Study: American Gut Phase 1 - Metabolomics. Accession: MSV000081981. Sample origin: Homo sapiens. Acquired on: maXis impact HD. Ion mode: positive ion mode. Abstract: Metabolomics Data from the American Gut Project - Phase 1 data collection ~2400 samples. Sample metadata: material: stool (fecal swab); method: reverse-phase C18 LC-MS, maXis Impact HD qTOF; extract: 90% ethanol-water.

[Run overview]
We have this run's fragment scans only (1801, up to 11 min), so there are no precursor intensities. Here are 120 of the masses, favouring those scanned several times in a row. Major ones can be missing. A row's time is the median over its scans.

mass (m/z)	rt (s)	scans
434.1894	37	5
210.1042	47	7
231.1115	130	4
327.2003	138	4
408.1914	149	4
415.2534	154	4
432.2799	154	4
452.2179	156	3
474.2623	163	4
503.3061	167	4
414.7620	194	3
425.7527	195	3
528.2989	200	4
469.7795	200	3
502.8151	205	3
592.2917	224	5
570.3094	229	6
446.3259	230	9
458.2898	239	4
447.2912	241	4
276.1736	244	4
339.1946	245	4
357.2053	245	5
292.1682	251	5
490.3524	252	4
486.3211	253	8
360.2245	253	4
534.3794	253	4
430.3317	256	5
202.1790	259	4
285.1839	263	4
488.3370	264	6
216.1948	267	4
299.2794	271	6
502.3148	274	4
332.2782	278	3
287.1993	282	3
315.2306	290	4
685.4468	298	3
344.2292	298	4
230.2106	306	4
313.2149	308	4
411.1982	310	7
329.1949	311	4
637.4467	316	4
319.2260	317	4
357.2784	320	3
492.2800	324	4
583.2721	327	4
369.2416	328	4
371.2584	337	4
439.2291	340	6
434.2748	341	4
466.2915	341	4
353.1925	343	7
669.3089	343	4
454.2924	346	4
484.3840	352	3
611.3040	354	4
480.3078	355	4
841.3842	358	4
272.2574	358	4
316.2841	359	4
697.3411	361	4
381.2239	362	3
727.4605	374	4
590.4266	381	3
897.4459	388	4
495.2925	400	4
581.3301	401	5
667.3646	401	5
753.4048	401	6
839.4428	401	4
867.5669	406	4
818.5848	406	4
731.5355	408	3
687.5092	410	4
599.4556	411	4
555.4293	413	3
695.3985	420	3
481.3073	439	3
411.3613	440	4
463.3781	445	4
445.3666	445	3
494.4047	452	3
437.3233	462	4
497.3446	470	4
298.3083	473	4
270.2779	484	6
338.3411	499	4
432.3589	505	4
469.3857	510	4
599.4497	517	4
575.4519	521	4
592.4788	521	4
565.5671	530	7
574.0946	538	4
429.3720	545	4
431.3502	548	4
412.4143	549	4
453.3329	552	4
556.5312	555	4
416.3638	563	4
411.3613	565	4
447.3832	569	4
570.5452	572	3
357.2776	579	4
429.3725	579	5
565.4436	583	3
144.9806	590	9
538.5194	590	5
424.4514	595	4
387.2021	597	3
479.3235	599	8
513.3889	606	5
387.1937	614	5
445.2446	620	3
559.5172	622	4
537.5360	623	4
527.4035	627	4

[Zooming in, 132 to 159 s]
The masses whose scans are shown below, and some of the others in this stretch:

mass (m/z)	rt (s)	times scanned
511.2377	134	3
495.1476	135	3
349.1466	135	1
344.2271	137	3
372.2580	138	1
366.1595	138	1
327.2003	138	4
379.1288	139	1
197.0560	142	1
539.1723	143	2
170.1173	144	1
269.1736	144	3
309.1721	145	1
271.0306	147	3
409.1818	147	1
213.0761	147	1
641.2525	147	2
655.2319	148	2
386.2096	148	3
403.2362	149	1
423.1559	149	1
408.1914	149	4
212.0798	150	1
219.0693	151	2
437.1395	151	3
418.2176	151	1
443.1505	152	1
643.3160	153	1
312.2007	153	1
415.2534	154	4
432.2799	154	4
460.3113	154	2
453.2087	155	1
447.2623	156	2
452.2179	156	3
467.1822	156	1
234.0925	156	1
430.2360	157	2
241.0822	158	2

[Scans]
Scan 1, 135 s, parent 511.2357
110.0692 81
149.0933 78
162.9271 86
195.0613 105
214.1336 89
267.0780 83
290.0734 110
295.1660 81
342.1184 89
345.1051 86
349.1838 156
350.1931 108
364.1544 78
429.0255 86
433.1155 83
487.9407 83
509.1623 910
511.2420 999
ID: Mass differences fit C6H10O5 to 349.1838.

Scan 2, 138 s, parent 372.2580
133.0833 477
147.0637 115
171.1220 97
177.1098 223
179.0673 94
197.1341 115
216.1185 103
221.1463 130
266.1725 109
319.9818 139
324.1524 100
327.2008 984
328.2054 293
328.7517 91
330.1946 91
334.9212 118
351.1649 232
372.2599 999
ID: Mass differences fit C2H7N to 327.2008.

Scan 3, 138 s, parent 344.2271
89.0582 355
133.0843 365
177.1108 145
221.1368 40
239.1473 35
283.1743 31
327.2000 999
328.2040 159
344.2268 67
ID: Best structure, with high confidence: heptaethylene glycol, OCCOCCOCCOCCOCCOCCOCCO (C14H30O8, [M+NH4]+). Confidence 0.97. Class: Organooxygen compounds.
Fragment ions:
  344.2268 = C14H34NO8+ precursor
  327.2000 = C14H31O8+ (loss of NH3)
  177.1108 = C8H17O4+ from *CCOCCOCCOCCO
  133.0843 = C6H13O3+ from *CCOCCOCCO
  89.0582 = C4H9O2+ from *CCOCCO
Possible structures for C14H30O8 [M+NH4]+ (probability):
  heptaethylene glycol, OCCOCCOCCOCCOCCOCCOCCO: 97%
  other: 3%

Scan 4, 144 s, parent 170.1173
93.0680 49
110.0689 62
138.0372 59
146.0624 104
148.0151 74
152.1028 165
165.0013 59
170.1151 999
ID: Ion formula probably C9H16NO2+.

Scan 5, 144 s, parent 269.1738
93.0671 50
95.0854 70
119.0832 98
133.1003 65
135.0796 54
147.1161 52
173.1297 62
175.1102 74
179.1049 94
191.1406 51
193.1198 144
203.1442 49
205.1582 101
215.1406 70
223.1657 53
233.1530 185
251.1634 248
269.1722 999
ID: The ion is C15H25O4+. Confidence 1.00.
Fragment ions:
  269.1722 = C15H25O4+ precursor
  251.1634 = C15H23O3+ (loss of H2O)
  233.1530 = C15H21O2+ (loss of 2 H2O)
  223.1657 = C14H23O2+ (loss of CH2O2)
  215.1406 = C15H19O+ (loss of 3 H2O)
  205.1582 = C14H21O+ (loss of CH2O2 + H2O)
  193.1198 = C12H17O2+ (loss of C3H8O2)
  191.1406 = C13H19O+ (loss of C2H6O3)
  179.1049 = C11H15O2+ (loss of C4H10O2)
  175.1102 = C12H15O+
  147.1161 = C11H15+
  135.0796 = C9H11O+
  133.1003 = C10H13+
  95.0854 = C7H11+

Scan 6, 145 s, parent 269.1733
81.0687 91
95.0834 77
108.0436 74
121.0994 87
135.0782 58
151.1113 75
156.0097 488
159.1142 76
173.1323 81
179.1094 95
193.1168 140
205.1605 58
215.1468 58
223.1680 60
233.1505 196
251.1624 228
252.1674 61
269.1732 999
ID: Likely formula C15H24O4 ([M+H]+, ion C15H25O4+).

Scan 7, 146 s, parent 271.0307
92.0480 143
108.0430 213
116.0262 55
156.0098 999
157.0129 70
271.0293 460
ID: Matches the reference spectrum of sulfamethizole. Formula C9H10N4O2S2, ion [M+H]+, structure Cc1nnc(NS(=O)(=O)c2ccc(N)cc2)s1. Belongs to Benzenoids > Benzene and substituted derivatives.
Fragment ions:
  271.0293 = C9H11N4O2S2+ precursor
  156.0098 = C6H6NO2S+ from *S(=O)(=O)c1ccc(N)cc1
  116.0262 = C3H6N3S+
  108.0430 = C6H6NO+
  92.0480 = C6H6N+ from *c1ccc(N)cc1

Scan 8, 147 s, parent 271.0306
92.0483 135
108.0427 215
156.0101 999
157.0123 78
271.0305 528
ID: C9H10N4O2S2, seen as [M+H]+. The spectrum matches sulfamethizole, Cc1nnc(NS(=O)(=O)c2ccc(N)cc2)s1 (MSI level 2). Class: Benzenoids / Benzene and substituted derivatives.
Fragment ions:
  271.0305 = C9H11N4O2S2+ precursor
  156.0101 = C6H6NO2S+ from *S(=O)(=O)c1ccc(N)cc1
  108.0427 = C6H6NO+
  92.0483 = C6H6N+ from *c1ccc(N)cc1

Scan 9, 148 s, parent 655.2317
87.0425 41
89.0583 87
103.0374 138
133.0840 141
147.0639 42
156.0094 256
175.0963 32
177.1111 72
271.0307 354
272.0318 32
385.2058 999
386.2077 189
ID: By mass alone: 103.0374 C4H7O3+, 89.0583 C4H9O2+.

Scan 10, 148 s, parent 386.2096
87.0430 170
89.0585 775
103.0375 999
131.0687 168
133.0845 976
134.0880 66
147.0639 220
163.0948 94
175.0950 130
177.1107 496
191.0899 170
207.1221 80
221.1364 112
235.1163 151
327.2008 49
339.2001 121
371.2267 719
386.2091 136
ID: Likely magnesium adduct ion: MgC13H34N2O9+. Confidence 0.74.

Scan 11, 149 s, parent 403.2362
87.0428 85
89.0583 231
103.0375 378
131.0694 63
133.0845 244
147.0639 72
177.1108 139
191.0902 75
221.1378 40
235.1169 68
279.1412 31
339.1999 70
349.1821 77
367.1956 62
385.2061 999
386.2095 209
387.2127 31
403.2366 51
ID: Likely magnesium adduct ion: MgC14H36N4O6Na+. Confidence 0.73.

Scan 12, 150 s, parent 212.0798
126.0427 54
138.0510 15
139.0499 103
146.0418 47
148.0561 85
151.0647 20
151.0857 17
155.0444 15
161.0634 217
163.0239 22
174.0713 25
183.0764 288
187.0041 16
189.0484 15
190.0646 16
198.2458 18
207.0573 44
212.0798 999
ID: Ion formula probably C12H10N3O+. A better scan would help confirm this.

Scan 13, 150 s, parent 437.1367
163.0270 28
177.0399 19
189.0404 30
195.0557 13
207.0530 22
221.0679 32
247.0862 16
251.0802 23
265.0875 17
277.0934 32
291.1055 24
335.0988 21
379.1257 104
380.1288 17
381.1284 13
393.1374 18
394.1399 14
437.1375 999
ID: Likely metal adduct ion. Confidence 0.59.

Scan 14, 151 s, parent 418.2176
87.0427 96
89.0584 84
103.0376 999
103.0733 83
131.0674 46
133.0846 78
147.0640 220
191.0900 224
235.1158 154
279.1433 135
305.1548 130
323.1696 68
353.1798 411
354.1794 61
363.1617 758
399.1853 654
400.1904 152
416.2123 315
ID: By mass alone: 103.0376 C4H7O3+, 89.0584 C4H9O2+, 87.0427 C4H7O2+.

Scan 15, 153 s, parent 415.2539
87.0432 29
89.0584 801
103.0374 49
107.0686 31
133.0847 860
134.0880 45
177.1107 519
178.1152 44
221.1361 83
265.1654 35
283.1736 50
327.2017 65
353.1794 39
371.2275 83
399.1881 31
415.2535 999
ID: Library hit: Nonaethylene glycol; C18H38O10; [M+H]+; C(COCCOCCOCCOCCO)OCCOCCOCCOCCO. Belongs to Organic oxygen compounds > Organooxygen compounds.
Fragment ions:
  415.2535 = C18H39O10+ precursor
  371.2275 = C16H35O9+ (loss of C2H4O)
  283.1736 = C12H27O7+ from *OCCOCCOCCOCCOCCOCCO
  221.1361 = C10H21O5+ from *CCOCCOCCOCCOCCO
  177.1107 = C8H17O4+ from *CCOCCOCCOCCO
  133.0847 = C6H13O3+ from *CCOCCOCCO
  107.0686 = C4H11O3+ from *OCCOCCO
  89.0584 = C4H9O2+ from *CCOCCO
  87.0432 = C4H7O2+

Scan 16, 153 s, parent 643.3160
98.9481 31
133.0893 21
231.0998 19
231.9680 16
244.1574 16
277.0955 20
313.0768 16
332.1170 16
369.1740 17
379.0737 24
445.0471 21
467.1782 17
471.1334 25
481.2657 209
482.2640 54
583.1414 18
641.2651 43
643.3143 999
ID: Ion formula probably C26H52NaO16+. A better scan would help confirm this.

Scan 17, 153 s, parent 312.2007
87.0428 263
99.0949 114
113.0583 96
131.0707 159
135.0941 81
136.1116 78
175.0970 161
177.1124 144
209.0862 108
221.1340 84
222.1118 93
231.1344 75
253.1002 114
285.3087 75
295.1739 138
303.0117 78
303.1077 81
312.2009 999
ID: Ion formula probably C13H30NO7+. A better scan would help confirm this.

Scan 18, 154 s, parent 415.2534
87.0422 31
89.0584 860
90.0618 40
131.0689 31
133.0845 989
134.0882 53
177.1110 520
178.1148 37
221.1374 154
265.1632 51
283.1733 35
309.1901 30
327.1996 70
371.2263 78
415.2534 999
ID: Putatively Nonaethylene glycol (C18H38O10, [M+H]+): OCCOCCOCCOCCOCCOCCOCCOCCOCCO. Belongs to Organic oxygen compounds / Organooxygen compounds.
Fragment ions:
  415.2534 = C18H39O10+ precursor
  371.2263 = C16H35O9+ (loss of C2H4O)
  327.1996 = C14H31O8+ from *OCCOCCOCCOCCOCCOCCOCCO
  309.1901 = C14H29O7+ from *CCOCCOCCOCCOCCOCCOCCO
  283.1733 = C12H27O7+ from *OCCOCCOCCOCCOCCOCCO
  265.1632 = C12H25O6+ from *CCOCCOCCOCCOCCOCCO
  221.1374 = C10H21O5+ from *CCOCCOCCOCCOCCO
  177.1110 = C8H17O4+ from *CCOCCOCCOCCO
  133.0845 = C6H13O3+ from *CCOCCOCCO
  131.0689 = C6H11O3+
  89.0584 = C4H9O2+ from *CCOCCO
  87.0422 = C4H7O2+

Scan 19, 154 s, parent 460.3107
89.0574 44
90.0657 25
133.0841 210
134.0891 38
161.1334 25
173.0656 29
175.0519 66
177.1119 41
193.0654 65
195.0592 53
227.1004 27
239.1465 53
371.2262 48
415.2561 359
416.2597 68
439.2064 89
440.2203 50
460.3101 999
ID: Ion formula probably C20H46NO10+. This spectrum alone may not be enough to confirm it.

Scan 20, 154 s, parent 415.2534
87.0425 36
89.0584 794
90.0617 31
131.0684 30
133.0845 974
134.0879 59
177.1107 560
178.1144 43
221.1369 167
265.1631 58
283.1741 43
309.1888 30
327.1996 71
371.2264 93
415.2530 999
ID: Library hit: Nonaethylene glycol; C18H38O10; [M+H]+; OCCOCCOCCOCCOCCOCCOCCOCCOCCO. Class: Organooxygen compounds.
Fragment ions:
  415.2530 = C18H39O10+ precursor
  371.2264 = C16H35O9+ (loss of C2H4O)
  327.1996 = C14H31O8+ from *OCCOCCOCCOCCOCCOCCOCCO
  309.1888 = C14H29O7+ from *CCOCCOCCOCCOCCOCCOCCO
  283.1741 = C12H27O7+ from *OCCOCCOCCOCCOCCOCCO
  265.1631 = C12H25O6+ from *CCOCCOCCOCCOCCOCCO
  221.1369 = C10H21O5+ from *CCOCCOCCOCCOCCO
  177.1107 = C8H17O4+ from *CCOCCOCCOCCO
  133.0845 = C6H13O3+ from *CCOCCOCCO
  131.0684 = C6H11O3+
  89.0584 = C4H9O2+ from *CCOCCO
  87.0425 = C4H7O2+

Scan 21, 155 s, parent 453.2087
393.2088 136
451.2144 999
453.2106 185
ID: Comes out with scan 15, and together they fit one molecule, C18H38O10, as [M+H]+ there and [M+K]+ here. That would make the ion C18H38KO10+.

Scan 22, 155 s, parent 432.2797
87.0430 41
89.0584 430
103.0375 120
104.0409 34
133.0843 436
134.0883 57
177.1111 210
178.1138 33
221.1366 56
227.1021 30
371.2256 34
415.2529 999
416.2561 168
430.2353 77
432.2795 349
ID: Comes out with scan 15, and together they fit one molecule, C18H38O10, as [M+H]+ there and [M+NH4]+ here. Likely Nonaethylene glycol, OCCOCCOCCOCCOCCOCCOCCOCCOCCO (C18H38O10, [M+NH4]+). Confidence 0.86. Class: Organooxygen compounds.
Fragment ions:
  432.2795 = C18H42NO10+ precursor
  415.2529 = C18H39O10+ (loss of NH3)
  221.1366 = C10H21O5+ from *CCOCCOCCOCCOCCO
  177.1111 = C8H17O4+ from *CCOCCOCCOCCO
  133.0843 = C6H13O3+ from *CCOCCOCCO
  103.0375 = C4H7O3+
  89.0584 = C4H9O2+ from *CCOCCO
  87.0430 = C4H7O2+
Possible structures for C18H38O10 [M+NH4]+ (probability):
  Nonaethylene glycol, OCCOCCOCCOCCOCCOCCOCCOCCOCCO: 86%
  other: 14%

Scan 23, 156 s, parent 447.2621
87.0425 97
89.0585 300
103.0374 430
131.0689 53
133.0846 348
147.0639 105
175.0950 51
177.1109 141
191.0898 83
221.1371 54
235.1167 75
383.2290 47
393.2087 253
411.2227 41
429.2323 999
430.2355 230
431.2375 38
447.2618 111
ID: By mass alone: 103.0374 C4H7O3+, 89.0585 C4H9O2+, 87.0425 C4H7O2+. Often a marker: 89.0585 (polyethylene glycol unit); isomers are possible.

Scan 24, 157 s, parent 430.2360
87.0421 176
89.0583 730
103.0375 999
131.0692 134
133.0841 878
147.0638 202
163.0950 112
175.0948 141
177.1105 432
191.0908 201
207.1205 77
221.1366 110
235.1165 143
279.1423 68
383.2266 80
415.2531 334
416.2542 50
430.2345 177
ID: Tentative formulas, best first: C21H37NO6P+ 0.20. By mass alone: 103.0375 C4H7O3+, 89.0583 C4H9O2+, 87.0421 C4H7O2+. Often a marker: 89.0583 (polyethylene glycol unit); isomers are possible.

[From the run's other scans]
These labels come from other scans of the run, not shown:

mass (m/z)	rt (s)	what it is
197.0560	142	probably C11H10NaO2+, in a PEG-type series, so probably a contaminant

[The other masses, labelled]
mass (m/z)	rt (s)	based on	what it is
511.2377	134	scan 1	no label
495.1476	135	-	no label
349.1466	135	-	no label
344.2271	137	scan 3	heptaethylene glycol, C14H30O8 [M+NH4]+, usually a lab contaminant
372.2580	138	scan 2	no label
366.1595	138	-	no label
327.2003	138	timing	probably [M+H]+ of the molecule that gives 344.2271 (heptaethylene glycol), usually a lab contaminant
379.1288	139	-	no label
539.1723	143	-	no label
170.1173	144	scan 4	tentatively C9H16NO2+
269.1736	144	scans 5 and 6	probably C15H24O4 [M+H]+
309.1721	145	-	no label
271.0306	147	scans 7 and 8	putatively sulfamethizole, C9H10N4O2S2 [M+H]+, often an added standard
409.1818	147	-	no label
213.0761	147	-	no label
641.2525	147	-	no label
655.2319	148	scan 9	no label
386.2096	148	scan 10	probably a magnesium adduct ion
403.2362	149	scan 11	probably a magnesium adduct ion
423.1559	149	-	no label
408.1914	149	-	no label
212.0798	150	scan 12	tentatively C12H10N3O+
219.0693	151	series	probably a PEG-type polymer or detergent, in a series 44.026 Da apart in neutral mass
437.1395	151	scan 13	probably a metal adduct ion
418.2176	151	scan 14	no label
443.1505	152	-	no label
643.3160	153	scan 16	tentatively C26H52NaO16+
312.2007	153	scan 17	tentatively C13H30NO7+
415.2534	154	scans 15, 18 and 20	putatively Nonaethylene glycol, C18H38O10 [M+H]+, usually a lab contaminant
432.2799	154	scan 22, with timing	probably [M+NH4]+ of the molecule that gives 415.2534 (putatively Nonaethylene glycol), usually a lab contaminant
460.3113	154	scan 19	tentatively C20H46NO10+
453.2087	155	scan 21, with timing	probably [M+K]+ of the molecule that gives 415.2534 (putatively Nonaethylene glycol), usually a lab contaminant
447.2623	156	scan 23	no label
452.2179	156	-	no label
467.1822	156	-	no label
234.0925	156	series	probably a PEG-type polymer or detergent, in a series 44.026 Da apart in neutral mass
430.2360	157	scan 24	no label
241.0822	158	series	probably a PEG-type polymer or detergent, in a series 44.026 Da apart in neutral mass

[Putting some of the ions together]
- At 137 s, 2 masses probably come from one molecule, heptaethylene glycol (C14H30O8), usually a lab contaminant: 344.2271 [M+NH4]+ and 327.2003 [M+H]+.
- At 154 s, 3 masses probably come from one molecule, putatively Nonaethylene glycol (C18H38O10), usually a lab contaminant: 415.2534 [M+H]+, 432.2799 [M+NH4]+ and 453.2087 [M+K]+.